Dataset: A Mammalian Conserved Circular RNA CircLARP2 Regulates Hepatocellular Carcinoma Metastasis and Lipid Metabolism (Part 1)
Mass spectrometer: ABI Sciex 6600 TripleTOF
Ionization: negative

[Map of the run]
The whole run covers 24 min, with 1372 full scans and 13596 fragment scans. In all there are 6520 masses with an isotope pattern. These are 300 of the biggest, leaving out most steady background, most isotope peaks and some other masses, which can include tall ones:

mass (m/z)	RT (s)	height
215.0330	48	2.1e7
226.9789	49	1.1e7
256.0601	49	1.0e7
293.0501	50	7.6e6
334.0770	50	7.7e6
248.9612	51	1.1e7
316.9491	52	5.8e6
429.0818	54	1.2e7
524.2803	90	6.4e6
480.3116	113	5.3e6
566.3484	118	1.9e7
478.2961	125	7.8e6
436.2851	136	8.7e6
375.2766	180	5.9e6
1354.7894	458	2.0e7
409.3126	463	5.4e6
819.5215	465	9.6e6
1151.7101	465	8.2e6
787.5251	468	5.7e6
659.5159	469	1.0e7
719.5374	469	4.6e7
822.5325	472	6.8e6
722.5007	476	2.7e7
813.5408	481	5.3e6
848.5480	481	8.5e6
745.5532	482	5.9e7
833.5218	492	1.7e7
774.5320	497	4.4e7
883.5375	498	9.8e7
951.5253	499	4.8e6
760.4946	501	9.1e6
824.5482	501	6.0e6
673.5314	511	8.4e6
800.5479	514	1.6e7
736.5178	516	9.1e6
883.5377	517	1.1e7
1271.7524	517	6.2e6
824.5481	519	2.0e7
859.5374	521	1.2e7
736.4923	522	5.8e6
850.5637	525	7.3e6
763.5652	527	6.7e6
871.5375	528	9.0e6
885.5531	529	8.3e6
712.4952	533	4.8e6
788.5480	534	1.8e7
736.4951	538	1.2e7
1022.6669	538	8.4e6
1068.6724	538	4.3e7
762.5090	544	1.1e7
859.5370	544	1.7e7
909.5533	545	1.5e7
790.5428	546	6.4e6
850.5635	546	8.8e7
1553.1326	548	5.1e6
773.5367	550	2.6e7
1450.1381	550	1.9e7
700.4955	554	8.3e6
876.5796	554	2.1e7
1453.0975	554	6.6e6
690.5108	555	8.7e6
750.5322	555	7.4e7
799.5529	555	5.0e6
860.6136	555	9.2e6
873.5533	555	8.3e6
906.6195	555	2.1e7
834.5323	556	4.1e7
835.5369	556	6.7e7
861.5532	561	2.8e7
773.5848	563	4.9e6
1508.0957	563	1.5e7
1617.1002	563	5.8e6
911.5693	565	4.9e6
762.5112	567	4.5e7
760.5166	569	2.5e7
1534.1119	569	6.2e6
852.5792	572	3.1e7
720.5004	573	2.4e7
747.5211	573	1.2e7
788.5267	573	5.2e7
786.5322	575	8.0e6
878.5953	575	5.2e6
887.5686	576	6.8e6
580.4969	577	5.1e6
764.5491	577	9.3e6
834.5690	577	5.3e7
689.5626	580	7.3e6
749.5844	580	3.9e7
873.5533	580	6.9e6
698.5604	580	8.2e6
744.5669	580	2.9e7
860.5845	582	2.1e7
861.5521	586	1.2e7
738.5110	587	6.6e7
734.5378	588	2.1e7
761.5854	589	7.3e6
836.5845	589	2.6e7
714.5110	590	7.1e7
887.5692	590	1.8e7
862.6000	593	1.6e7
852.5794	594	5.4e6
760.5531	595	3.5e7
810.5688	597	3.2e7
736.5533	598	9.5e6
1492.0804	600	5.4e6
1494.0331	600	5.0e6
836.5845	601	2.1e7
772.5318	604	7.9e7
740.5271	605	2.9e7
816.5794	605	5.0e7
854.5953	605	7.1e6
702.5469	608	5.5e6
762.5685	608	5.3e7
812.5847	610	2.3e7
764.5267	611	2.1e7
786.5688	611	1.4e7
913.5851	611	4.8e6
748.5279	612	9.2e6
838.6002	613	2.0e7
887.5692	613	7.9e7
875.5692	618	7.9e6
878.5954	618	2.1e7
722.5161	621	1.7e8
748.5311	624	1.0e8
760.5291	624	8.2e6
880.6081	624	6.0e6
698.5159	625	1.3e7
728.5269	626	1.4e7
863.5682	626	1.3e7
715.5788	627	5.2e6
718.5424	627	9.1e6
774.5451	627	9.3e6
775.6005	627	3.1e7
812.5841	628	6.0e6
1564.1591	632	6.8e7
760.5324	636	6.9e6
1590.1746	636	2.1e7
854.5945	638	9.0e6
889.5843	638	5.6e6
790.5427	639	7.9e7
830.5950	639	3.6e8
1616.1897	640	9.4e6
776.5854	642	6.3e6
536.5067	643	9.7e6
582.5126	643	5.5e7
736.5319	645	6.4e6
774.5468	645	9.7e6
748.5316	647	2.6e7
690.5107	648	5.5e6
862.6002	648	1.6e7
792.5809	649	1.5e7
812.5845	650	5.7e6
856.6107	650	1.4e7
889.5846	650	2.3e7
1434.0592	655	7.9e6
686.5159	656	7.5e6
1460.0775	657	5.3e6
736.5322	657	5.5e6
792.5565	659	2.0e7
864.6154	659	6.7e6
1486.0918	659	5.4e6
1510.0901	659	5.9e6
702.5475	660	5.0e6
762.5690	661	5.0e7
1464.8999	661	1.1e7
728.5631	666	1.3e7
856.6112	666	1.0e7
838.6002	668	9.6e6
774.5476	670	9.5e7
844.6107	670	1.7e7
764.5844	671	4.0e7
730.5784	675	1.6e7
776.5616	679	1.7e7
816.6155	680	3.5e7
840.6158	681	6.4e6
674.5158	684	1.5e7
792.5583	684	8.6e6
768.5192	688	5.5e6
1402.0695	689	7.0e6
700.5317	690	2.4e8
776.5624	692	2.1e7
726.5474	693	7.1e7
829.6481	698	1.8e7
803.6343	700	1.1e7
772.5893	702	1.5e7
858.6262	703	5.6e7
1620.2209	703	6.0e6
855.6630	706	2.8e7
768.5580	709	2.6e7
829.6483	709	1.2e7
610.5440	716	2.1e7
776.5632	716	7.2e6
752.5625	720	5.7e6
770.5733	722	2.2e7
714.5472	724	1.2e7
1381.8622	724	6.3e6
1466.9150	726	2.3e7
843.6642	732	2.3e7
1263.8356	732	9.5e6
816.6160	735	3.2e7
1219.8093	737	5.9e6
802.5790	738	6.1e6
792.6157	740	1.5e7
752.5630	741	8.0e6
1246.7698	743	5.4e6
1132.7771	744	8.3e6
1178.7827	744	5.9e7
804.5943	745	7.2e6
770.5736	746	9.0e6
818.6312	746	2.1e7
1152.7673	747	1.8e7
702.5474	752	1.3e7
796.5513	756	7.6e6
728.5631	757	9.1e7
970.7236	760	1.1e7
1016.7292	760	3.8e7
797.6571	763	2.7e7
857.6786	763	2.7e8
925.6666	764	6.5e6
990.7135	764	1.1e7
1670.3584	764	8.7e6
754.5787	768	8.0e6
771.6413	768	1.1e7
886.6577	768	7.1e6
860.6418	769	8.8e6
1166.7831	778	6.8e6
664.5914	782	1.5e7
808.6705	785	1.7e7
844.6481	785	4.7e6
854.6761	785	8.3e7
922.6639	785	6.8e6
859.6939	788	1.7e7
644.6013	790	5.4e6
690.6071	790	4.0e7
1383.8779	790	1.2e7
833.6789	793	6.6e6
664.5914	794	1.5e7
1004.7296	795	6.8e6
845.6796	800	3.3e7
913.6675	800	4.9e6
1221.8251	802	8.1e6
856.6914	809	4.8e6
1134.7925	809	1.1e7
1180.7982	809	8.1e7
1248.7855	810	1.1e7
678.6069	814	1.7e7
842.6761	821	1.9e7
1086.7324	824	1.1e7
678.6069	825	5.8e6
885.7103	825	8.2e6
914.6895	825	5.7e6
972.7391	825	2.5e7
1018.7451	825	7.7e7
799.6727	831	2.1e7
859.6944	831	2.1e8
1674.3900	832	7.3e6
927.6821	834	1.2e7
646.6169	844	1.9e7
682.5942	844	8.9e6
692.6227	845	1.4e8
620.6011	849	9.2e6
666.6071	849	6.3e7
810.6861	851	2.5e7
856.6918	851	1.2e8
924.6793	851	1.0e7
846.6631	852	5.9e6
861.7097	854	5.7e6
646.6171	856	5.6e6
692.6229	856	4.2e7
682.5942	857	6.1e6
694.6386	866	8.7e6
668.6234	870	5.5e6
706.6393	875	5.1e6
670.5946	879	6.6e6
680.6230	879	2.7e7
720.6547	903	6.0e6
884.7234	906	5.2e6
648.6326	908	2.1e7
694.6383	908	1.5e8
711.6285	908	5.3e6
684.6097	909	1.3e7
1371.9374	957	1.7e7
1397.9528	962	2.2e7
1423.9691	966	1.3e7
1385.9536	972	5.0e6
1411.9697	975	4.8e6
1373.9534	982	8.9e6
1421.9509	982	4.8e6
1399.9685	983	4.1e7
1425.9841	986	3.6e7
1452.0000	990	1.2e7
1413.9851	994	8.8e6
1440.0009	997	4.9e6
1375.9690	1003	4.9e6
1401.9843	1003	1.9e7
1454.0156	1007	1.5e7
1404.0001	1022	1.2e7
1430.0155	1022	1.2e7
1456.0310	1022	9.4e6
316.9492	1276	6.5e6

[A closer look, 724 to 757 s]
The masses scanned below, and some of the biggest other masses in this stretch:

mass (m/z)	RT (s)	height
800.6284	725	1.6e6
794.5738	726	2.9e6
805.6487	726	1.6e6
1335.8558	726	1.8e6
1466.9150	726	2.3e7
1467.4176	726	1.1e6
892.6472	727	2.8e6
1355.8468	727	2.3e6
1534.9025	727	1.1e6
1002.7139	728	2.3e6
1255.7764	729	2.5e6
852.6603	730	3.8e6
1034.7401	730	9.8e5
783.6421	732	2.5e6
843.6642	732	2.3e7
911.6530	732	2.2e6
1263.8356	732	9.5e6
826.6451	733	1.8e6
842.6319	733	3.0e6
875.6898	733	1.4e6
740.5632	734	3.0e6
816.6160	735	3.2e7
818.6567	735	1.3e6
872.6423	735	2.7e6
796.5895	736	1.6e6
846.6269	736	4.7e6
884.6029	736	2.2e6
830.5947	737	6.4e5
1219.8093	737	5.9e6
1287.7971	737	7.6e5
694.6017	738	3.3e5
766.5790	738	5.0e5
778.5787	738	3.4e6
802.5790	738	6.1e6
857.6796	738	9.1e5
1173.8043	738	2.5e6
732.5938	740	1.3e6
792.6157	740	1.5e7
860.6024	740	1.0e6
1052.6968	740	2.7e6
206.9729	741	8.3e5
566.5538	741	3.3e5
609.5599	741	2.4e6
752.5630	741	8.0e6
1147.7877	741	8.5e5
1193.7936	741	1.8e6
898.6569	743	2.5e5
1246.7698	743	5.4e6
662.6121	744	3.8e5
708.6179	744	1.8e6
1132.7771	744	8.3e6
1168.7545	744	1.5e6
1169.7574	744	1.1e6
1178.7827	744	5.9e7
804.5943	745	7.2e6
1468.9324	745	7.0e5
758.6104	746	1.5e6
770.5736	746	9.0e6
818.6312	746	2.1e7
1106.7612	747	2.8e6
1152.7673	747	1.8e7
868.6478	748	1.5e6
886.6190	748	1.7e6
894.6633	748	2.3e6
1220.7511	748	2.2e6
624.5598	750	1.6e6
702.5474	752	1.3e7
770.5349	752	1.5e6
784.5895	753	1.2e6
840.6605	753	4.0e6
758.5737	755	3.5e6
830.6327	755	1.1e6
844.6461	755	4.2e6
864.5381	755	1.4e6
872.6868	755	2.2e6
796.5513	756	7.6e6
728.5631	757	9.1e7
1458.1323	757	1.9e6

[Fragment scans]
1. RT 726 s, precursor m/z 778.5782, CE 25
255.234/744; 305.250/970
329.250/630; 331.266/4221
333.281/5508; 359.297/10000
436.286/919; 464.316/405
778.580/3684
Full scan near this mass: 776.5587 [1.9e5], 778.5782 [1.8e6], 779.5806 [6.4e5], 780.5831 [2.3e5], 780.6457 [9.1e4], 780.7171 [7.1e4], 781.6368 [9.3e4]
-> Likely formula C45H82NO7P ([M-H]-, ion C45H81NO7P-). (p = 0.95). Class: Glycerophospholipids.
Peaks: 255.234 C16H31O2-; 305.250 C20H33O2-; 329.250 C22H33O2-; 331.266 C22H35O2-; 333.281 C22H37O2-; 359.297 C24H39O2-; 436.286 C21H43NO6P-; 464.316 C23H47NO6P-; 778.580 C45H81NO7P- precursor

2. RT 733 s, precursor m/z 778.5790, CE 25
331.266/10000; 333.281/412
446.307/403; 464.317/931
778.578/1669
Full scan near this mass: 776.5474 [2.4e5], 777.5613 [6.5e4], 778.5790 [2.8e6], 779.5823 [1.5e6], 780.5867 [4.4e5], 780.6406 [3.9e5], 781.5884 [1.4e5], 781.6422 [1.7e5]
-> Lipid PE O-40:5 (C45H82NO7P, [M-H]-); chains and positions are not fixed. (p = 0.98).
Peaks: 331.266 C22H35O2-; 333.281 C22H37O2-; 446.307 C23H45NO5P-; 464.317 C23H47NO6P-; 778.578 C45H81NO7P- precursor

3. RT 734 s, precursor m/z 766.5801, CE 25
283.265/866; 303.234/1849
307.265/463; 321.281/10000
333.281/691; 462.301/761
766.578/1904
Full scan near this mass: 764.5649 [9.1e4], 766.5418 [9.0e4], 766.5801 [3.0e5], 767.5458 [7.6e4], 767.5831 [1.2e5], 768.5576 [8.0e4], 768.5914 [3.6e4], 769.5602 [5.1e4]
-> Tentative composition C44H81NO7P-.
Peaks: 283.265 C18H35O2-; 303.234 C20H31O2-; 307.265 C20H35O2-; 321.281 C21H37O2-; 333.281 C22H37O2-; 462.301 C23H45NO6P-; 766.578 C44H81NO7P- precursor

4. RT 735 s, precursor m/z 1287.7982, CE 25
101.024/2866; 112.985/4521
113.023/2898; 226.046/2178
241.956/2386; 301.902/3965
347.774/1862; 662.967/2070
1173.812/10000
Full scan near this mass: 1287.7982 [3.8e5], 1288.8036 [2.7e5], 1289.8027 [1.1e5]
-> Composition C64H114F3N2O20-; not identified further. This ion alone may not settle the call. (p = 0.90).
Peaks: 112.985 C2F3O2-; 113.023 C3H4F3O-; 1173.812 C61H114F3NO16-•

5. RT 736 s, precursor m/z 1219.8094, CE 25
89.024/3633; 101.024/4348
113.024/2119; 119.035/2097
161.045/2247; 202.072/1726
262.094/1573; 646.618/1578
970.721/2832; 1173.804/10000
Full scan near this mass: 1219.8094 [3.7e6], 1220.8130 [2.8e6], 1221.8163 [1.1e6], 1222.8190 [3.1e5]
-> Composition C63H115N2O20-; not identified further. (p = 0.94). Class: Sphingolipids.
Peaks: 119.035 C4H7O4-; 161.045 C6H9O5-; 202.072 C8H12NO5-; 262.094 C10H16NO7-; 970.721 C54H100NO13-; 1173.804 C62H113N2O18- loss of CH2O2

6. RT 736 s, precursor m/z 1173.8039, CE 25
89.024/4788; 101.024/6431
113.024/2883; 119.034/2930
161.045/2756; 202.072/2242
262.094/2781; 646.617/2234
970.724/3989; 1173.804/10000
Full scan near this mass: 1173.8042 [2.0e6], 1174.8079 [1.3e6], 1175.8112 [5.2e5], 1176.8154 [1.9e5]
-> Appears at about the same time as scan 5, and together they fit one molecule, C62H114N2O18, as [M+HCOO]- there and [M-H]- here. The ion is then C62H113N2O18-.

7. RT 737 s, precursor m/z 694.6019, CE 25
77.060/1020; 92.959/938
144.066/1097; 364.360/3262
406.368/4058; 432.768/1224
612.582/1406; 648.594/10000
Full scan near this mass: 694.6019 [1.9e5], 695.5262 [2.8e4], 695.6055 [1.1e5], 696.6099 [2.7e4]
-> Composition C42H80NO6-; not identified further. (p = 0.99). Class: Fatty Acyls.
Peaks: 144.066 C6H10NO3-; 364.360 C24H46NO-; 648.594 C41H78NO4- loss of CH2O2

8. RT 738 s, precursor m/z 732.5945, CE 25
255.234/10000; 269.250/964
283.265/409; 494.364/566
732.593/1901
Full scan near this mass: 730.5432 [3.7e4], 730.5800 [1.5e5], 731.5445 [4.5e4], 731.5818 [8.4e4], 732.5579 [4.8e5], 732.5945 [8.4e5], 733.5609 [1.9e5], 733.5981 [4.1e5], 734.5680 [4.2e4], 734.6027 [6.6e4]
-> Composition C41H83NO7P-; not identified further. (p = 1.00). Class: Glycerophospholipids.
Peaks: 255.234 C16H31O2-; 269.250 C17H33O2-; 283.265 C18H35O2-; 494.364 C25H53NO6P-; 732.593 C41H83NO7P- precursor

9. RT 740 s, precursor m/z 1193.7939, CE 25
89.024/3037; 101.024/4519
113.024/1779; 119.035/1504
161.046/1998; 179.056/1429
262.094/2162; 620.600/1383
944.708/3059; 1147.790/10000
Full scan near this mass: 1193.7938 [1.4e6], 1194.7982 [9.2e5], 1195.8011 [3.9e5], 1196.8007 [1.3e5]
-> Composition C61H113N2O20-; not identified further. (p = 0.97). Class: Sphingolipids.
Peaks: 89.024 C3H5O3-; 113.024 C5H5O3-; 119.035 C4H7O4-; 161.046 C6H9O5-; 179.056 C6H11O6-; 262.094 C10H16NO7-; 944.708 C52H98NO13-; 1147.790 C60H111N2O18- loss of CH2O2

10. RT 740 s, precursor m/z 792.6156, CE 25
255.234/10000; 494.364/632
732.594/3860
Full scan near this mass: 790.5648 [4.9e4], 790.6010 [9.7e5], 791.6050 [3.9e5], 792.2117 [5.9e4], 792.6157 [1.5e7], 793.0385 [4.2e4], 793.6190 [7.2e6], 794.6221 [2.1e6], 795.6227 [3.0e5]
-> A weak lead: PC O-34:0, C42H86NO7P, [M+HCOO]-. (p = 0.68).
Peaks: 255.234 C16H31O2-; 494.364 C25H53NO6P-; 732.594 C41H83NO7P- loss of C2H4O2

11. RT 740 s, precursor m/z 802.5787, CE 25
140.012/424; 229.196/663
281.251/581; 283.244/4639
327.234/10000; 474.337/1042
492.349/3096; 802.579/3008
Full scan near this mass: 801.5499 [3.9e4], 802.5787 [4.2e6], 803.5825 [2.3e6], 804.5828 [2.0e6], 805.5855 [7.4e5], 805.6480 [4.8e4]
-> Composition C47H81NO7P-; not identified further. (p = 0.99). Class: Glycerophospholipids.
Peaks: 140.012 C2H7NO4P-; 283.244 C21H31-; 327.234 C22H31O2-; 474.337 C25H49NO5P-; 802.579 C47H81NO7P- precursor

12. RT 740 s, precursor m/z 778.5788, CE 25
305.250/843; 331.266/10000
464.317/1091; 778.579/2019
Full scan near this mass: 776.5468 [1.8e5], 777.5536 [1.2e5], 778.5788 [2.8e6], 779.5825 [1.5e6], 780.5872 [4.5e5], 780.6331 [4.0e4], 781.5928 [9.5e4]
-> Lipid PE O-40:5 (C45H82NO7P, [M-H]-); chains and positions are not fixed. (p = 0.98).
Peaks: 305.250 C20H33O2-; 331.266 C22H35O2-; 464.317 C23H47NO6P-; 778.579 C45H81NO7P- precursor

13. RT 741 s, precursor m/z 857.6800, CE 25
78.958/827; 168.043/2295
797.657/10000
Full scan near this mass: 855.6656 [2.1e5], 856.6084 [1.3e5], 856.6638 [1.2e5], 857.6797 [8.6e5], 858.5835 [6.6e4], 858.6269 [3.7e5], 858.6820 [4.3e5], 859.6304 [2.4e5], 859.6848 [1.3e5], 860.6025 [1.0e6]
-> Fragments are those of a sphingomyelin. Mass fits SM 42:2;O2, C47H93N2O6P, as [M+HCOO]-.
Peaks: 168.043 C4H11NO4P-; 797.657 C46H90N2O6P- loss of C2H4O2

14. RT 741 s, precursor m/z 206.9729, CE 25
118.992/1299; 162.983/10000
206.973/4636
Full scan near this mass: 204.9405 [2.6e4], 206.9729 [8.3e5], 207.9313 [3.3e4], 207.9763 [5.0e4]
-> Likely inorganic or metal-containing ion. (p = 0.80)

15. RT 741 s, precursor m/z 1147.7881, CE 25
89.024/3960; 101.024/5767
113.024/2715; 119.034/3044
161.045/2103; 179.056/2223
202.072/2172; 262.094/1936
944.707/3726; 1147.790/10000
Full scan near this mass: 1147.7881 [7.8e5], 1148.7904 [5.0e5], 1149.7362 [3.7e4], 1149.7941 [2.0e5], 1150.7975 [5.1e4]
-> Elutes with scan 9, which has this ion among its fragments, so it may be a piece broken off in the ion source. Going by this scan only: Composition C60H111N2O18-; not identified further.

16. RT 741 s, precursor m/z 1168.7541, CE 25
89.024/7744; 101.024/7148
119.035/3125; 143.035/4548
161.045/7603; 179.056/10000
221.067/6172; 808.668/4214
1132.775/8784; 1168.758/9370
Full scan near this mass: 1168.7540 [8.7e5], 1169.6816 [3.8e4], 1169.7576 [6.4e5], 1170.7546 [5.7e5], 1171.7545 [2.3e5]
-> Likely formula C60H111NO18 ([M+Cl]-, ion C60H111ClNO18-). (p = 0.74).
Peaks: 119.035 C4H7O4-; 143.035 C6H7O4-; 161.045 C6H9O5-; 179.056 C6H11O6-; 221.067 C8H13O7-; 808.668 C48H90NO8-; 1132.775 C60H110NO18- loss of HCl; 1168.758 C60H111ClNO18- precursor

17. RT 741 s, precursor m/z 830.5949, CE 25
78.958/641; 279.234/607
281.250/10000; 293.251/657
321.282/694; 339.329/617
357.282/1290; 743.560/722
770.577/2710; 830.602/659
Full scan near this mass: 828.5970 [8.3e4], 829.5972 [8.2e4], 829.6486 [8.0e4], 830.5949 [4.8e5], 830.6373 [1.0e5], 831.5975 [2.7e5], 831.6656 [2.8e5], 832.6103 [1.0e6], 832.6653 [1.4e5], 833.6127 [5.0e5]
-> Composition C45H85NO10P-; not identified further. (p = 0.99). Class: Glycerophospholipids.
Peaks: 279.234 C18H31O2-; 281.250 C18H33O2-; 339.329 C22H43O2-; 357.282 C24H37O2-; 830.602 C45H85NO10P- precursor

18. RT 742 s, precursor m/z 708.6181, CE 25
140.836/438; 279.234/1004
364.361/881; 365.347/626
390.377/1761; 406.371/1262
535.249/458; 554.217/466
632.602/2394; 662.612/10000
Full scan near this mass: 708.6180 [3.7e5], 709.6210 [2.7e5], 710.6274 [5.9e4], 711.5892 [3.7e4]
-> Tentative composition C43H82NO6-. (p = 0.83).
Peaks: 279.234 C18H31O2-; 406.371 C26H48NO2-; 632.602 C41H78NO3- loss of C2H4O3; 662.612 C42H80NO4- loss of CH2O2

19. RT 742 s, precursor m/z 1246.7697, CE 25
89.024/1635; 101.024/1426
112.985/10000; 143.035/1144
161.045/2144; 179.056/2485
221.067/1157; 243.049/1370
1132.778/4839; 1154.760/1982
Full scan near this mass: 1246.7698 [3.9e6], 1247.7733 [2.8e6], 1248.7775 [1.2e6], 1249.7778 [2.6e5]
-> Comes out with scan 16, and together they fit one molecule, C60H111NO18, as [M+Cl]- there and [M+CF3COO]- here. So this ion is probably C62H111F3NO20-.

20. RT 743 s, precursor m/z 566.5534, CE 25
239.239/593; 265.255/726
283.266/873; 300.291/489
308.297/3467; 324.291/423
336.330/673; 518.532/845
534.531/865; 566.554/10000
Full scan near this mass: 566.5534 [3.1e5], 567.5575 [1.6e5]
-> A weak lead: Cer 36:0;O2, C36H73NO3, [M-H]-. (p = 0.51).
Peaks: 239.239 C16H31O-; 265.255 C18H33O-; 300.291 C18H38NO2-; 308.297 C20H38NO-; 324.291 C20H38NO2-; 518.532 C35H68NO- loss of CH4O2; 566.554 C36H72NO3- precursor

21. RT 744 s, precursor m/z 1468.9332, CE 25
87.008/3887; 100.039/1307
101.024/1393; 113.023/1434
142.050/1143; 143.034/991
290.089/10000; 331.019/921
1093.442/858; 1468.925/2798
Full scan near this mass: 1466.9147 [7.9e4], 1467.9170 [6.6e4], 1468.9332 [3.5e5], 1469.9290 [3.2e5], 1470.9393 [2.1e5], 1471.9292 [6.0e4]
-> Likely formula C73H135N3O26 ([M-H]-, ion C73H134N3O26-). (p = 0.77).
Chance of each structure for C73H135N3O26 [M-H]-: GM2 d18:0/24:0, CCCCCCCCCCCCCCCCCCCCCCCC(=O)NC(COC1OC(CO)C(OC2OC(CO)C(OC3OC(CO)C(O)C(O)C3NC(C)=O)C(OC3(C(=O)O)CC(O)C(NC(C)=O)C(C(O)C(O)CO)O3)C2O)C(O)C1O)C(O)CCCCCCCCCCCCCCC 18%; none of these 82%
Peaks: 113.023 C3H3N3O2-•; 290.089 C11H16NO8-; 1468.925 C73H134N3O26- precursor

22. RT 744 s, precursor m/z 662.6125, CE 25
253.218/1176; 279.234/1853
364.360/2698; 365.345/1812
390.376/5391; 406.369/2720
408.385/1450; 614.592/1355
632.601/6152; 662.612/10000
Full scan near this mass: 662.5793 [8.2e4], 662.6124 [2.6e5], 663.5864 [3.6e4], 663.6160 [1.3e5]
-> Appears at about the same time as scan 18, whose fragments include this mass, so it may be a piece broken off in the ion source. From this scan alone: Composition C42H80NO4-; not identified further. (p = 0.99). Class: Sphingolipids.
Peaks: 253.218 C16H29O2-; 279.234 C18H31O2-; 364.360 C24H46NO-; 365.345 C24H45O2-; 390.376 C26H48NO-; 408.385 C26H50NO2-; 614.592 C41H76NO2- loss of CH4O2; 632.601 C41H78NO3- loss of CH2O; 662.612 C42H80NO4- precursor

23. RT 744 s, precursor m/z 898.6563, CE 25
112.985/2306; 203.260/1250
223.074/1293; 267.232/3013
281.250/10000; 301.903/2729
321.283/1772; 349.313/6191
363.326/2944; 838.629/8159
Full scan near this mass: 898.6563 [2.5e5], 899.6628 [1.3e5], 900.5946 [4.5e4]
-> Composition C50H93NO10P-; not identified further. A better scan would help confirm this.

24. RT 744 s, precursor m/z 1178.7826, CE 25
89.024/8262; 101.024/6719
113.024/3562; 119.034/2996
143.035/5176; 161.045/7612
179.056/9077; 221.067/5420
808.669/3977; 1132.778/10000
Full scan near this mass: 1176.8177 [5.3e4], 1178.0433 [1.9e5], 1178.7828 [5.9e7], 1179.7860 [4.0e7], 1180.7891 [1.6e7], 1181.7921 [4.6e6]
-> Comes out with scan 16, and together they fit one molecule, C60H111NO18, as [M+Cl]- there and [M+HCOO]- here. The ion is then C61H112NO20-.
Peaks: 113.024 C5H5O3-; 143.035 C6H7O4-; 161.045 C6H9O5-; 179.056 C6H11O6-; 221.067 C8H13O7-; 808.669 C48H90NO8-; 1132.778 C60H110NO18- loss of CH2O2

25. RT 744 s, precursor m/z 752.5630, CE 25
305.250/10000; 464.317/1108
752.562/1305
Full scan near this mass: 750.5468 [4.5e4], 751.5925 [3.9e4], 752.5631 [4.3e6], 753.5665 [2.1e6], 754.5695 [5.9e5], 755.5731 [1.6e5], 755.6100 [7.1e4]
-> Likely formula C43H80NO7P ([M-H]-, ion C43H79NO7P-). (p = 1.00). Class: Glycerophospholipids.
Peaks: 305.250 C20H33O2-; 464.317 C23H47NO6P-; 752.562 C43H79NO7P- precursor

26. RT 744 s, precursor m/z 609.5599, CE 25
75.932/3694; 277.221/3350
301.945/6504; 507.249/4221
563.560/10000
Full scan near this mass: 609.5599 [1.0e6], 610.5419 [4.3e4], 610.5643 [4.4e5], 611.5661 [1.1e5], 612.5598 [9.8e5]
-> Tentative composition C37H73N2O4-. Some main peaks are unassigned, so the spectrum may be mixed.

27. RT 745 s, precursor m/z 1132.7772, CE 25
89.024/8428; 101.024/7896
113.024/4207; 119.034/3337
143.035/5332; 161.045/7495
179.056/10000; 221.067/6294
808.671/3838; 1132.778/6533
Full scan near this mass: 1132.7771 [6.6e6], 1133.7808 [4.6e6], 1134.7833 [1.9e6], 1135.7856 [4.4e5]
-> Appears at about the same time as scan 16, and together they fit one molecule, C60H111NO18, as [M+Cl]- there and [M-H]- here. The ion is then C60H110NO18-.
Chance of each structure for C60H111NO18 [M-H]-: CCCCCCCCC=CCCCCCCCCCCCCCC(=O)NC(COC1OC(CO)C(OC2OC(CO)C(OC3OC(CO)C(O)C(O)C3O)C(O)C2O)C(O)C1O)C(O)C=CCCCCCCCCCCCCC 13%; iGb3Cer d18:1/24:1, CCCCCCCCC=CCCCCCCCCCCCCCC(=O)NC(COC1OC(CO)C(OC2OC(CO)C(O)C(OC3OC(CO)C(O)C(O)C3O)C2O)C(O)C1O)C(O)C=CCCCCCCCCCCCCC 4%; none of these 83%
Peaks: 143.035 C6H7O4-; 161.045 C6H9O5-; 179.056 C6H11O6-; 221.067 C8H13O7-; 808.671 C48H90NO8-; 1132.778 C60H110NO18- precursor

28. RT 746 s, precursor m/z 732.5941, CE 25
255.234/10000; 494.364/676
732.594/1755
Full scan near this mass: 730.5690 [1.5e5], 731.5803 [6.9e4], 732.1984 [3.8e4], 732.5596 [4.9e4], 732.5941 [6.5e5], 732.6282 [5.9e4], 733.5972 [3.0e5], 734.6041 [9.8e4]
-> Appears at about the same time as scan 10, which has this ion among its fragments, so it may be a piece formed before the scan. Going by this scan only: Composition C41H83NO7P-; not identified further. (p = 1.00). Class: Glycerophospholipids.
Peaks: 255.234 C16H31O2-; 494.364 C25H53NO6P-; 732.594 C41H83NO7P- precursor

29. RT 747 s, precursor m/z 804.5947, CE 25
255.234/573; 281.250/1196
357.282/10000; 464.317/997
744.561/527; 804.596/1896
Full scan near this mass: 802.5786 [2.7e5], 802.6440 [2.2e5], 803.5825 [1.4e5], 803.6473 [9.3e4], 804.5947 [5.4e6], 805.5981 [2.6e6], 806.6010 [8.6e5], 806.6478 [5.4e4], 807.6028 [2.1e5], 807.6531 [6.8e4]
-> Composition C47H83NO7P-; not identified further. (p = 1.00). Class: Glycerophospholipids.
Peaks: 255.234 C16H31O2-; 281.250 C18H33O2-; 357.282 C24H37O2-; 464.317 C23H47NO6P-; 804.596 C47H83NO7P- precursor

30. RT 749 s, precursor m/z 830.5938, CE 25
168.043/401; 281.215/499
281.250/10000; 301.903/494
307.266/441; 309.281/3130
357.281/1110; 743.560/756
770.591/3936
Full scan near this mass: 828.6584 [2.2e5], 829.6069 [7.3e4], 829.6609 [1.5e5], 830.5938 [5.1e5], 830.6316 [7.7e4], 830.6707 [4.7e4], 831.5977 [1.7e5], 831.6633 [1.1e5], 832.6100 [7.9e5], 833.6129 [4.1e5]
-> Composition C45H85NO10P-; not identified further. (p = 0.98). Class: Glycerophospholipids.
Peaks: 168.043 C4H11NO4P-; 281.250 C18H33O2-; 307.266 C20H35O2-; 309.281 C20H37O2-; 357.281 C24H37O2-

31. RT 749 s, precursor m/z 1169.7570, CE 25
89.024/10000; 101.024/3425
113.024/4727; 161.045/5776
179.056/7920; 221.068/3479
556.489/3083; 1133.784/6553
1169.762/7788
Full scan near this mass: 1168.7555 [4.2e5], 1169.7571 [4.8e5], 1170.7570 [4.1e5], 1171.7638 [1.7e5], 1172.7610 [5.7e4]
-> Tentative composition C60H111ClNO18-. The selected precursor is its M+1 isotope peak. (p = 0.72)

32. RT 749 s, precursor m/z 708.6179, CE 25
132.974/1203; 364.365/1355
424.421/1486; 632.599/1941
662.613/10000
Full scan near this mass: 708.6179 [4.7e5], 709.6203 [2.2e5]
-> Composition C43H82NO6-; not identified further. (p = 0.97).
Peaks: 662.613 C42H80NO4- loss of CH2O2

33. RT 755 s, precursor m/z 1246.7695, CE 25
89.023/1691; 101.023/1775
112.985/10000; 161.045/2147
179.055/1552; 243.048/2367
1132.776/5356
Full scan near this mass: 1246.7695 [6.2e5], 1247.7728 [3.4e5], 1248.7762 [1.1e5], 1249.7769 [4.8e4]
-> This mass peaks at the same time as that of scan 16, and the two masses fit one molecule, C60H111NO18, as [M+Cl]- there and [M+CF3COO]- here. That would make the ion C62H111F3NO20-.
Peaks: 112.985 C2F3O2-; 179.055 C10H7F2N-•

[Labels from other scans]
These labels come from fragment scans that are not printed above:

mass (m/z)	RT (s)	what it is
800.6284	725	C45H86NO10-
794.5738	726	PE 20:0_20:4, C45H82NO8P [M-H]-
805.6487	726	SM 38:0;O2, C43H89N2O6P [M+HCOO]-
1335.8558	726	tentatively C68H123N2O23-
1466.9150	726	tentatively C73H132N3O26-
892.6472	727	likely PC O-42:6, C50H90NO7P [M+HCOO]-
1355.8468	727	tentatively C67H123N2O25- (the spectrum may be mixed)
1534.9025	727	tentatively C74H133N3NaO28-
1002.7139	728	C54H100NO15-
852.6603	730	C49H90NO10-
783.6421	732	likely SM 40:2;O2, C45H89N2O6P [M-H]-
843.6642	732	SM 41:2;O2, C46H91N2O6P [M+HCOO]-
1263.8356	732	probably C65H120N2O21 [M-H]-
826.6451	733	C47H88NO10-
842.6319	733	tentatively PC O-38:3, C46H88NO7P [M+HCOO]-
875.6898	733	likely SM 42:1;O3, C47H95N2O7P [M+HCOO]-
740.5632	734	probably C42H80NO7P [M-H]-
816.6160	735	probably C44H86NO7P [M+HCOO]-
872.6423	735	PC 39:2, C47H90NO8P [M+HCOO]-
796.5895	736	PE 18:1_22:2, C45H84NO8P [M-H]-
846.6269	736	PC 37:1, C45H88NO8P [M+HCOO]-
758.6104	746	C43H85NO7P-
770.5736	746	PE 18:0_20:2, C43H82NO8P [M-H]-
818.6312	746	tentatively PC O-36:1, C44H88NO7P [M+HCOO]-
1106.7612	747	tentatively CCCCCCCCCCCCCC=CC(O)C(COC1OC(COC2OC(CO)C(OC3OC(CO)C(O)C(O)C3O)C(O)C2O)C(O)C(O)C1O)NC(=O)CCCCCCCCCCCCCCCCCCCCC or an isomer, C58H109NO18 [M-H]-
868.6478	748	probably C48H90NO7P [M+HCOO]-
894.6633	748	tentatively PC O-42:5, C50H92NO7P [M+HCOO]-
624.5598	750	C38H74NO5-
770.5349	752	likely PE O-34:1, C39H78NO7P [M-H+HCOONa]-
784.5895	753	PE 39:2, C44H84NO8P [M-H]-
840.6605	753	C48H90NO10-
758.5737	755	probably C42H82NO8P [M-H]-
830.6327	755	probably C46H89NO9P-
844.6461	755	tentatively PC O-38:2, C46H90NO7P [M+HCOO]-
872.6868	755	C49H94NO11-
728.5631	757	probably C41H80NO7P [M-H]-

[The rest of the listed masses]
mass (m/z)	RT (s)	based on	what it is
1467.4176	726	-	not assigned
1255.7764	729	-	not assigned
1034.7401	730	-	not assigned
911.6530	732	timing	probably [M+HCOO+HCOONa]- of the molecule that gives 843.6642 (SM 41:2;O2)
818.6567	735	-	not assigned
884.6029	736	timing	probably [M+HCOO+HCOONa]- of the molecule that gives 816.6160 (C44H86NO7P)
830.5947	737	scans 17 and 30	C45H85NO10P-
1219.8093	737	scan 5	C63H115N2O20-, which with 1173.8043 fits [M+HCOO]- of C62H114N2O18
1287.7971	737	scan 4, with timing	probably C64H114F3N2O20-, though it may just be [M+HCOO+HCOONa]- of the molecule that gives 1219.8093 (C62H114N2O18)
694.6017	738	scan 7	C42H80NO6-
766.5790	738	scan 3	tentatively C44H81NO7P-
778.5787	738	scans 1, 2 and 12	PE O-40:5, C45H82NO7P [M-H]-
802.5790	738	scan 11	C47H81NO7P-
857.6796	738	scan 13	SM 42:2;O2, C47H93N2O6P [M+HCOO]-
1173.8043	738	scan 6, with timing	probably [M-H]- of the molecule that gives 1219.8093 (C62H114N2O18)
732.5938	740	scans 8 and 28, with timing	C41H83NO7P-, probably an in-source fragment of the molecule that gives 792.6157 (tentatively PC O-34:0)
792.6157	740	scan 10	tentatively PC O-34:0, C42H86NO7P [M+HCOO]-
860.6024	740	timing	probably [M+HCOO+HCOONa]- of the molecule that gives 792.6157 (tentatively PC O-34:0)
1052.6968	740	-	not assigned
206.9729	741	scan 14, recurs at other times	probably an inorganic or metal-containing ion (perhaps background, or a peak's tail)
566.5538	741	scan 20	tentatively Cer 36:0;O2, C36H73NO3 [M-H]-
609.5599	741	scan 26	tentatively C37H73N2O4- (the spectrum may be mixed)
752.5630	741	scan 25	probably C43H80NO7P [M-H]-
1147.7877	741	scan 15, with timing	C60H111N2O18-, probably an in-source fragment of the molecule that gives 1193.7936 (C61H113N2O20-)
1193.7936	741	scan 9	C61H113N2O20-
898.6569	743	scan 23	probably C50H93NO10P-
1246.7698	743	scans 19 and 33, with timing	probably [M+CF3COO]- of the molecule that gives 1132.7771 (C60H111NO18)
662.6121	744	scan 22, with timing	C42H80NO4-, probably an in-source fragment of the molecule that gives 708.6179 (tentatively C43H82NO6-)
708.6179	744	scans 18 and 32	tentatively C43H82NO6-
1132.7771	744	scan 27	probably C60H111NO18 [M-H]-
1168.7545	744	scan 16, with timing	probably [M+Cl]- of the molecule that gives 1132.7771 (C60H111NO18)
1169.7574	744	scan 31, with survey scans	probably an isotope peak of 1168.7545
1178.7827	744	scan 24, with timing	probably [M+HCOO]- of the molecule that gives 1132.7771 (C60H111NO18)
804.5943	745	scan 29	C47H83NO7P-
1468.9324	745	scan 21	probably C73H135N3O26 [M-H]-
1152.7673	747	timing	probably [M+HCOO]- of the molecule that gives 1106.7612 (C58H109NO18)
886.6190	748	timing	probably [M+HCOO+HCOONa]- of the molecule that gives 818.6312 (tentatively PC O-36:1)
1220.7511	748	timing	probably [M+CF3COO]- of the molecule that gives 1106.7612 (C58H109NO18)
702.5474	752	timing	probably [M-H]- of the molecule that gives 770.5349 (likely PE O-34:1)
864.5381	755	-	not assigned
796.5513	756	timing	probably [M-H+HCOONa]- of the molecule that gives 728.5631 (C41H80NO7P)
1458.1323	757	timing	probably [2M-H]- of the molecule that gives 728.5631 (C41H80NO7P)

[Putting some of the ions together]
- At 732 s, 2 masses probably come from one molecule, SM 41:2;O2 (C46H91N2O6P): 843.6642 [M+HCOO]- and 911.6530 [M+HCOO+HCOONa]-.
- At 735 s, 2 masses probably come from one molecule, C44H86NO7P: 816.6160 [M+HCOO]- and 884.6029 [M+HCOO+HCOONa]-.
- At 737 s, 2 masses probably come from one molecule, C62H114N2O18: 1219.8093 [M+HCOO]- and 1173.8043 [M-H]-.
- At 740 s, 3 masses probably come from one molecule, tentatively PC O-34:0 (C42H86NO7P): 792.6157 [M+HCOO]-, 860.6024 [M+HCOO+HCOONa]- and 732.5938 fragment.
- At 744 s, 4 masses probably come from one molecule, C60H111NO18: 1132.7771 [M-H]-, 1178.7827 [M+HCOO]-, 1168.7545 [M+Cl]- and 1246.7698 [M+CF3COO]-.
- At 746 s, 2 masses probably come from one molecule, tentatively PC O-36:1 (C44H88NO7P): 818.6312 [M+HCOO]- and 886.6190 [M+HCOO+HCOONa]-.
- At 747 s, 3 masses probably come from one molecule, tentatively CCCCCCCCCCCCCC=CC(O)C(COC1OC(COC2OC(CO)C(OC3OC(CO)C(O)C(O)C3O)C(O)C2O)C(O)C(O)C1O)NC(=O)CCCCCCCCCCCCCCCCCCCCC or an isomer (C58H109NO18): 1106.7612 [M-H]-, 1152.7673 [M+HCOO]- and 1220.7511 [M+CF3COO]-.
- At 752 s, 2 masses probably come from one molecule, likely PE O-34:1 (C39H78NO7P): 770.5349 [M-H+HCOONa]- and 702.5474 [M-H]-.
- At 757 s, 3 masses probably come from one molecule, C41H80NO7P: 728.5631 [M-H]-, 796.5513 [M-H+HCOONa]- and 1458.1323 [2M-H]-.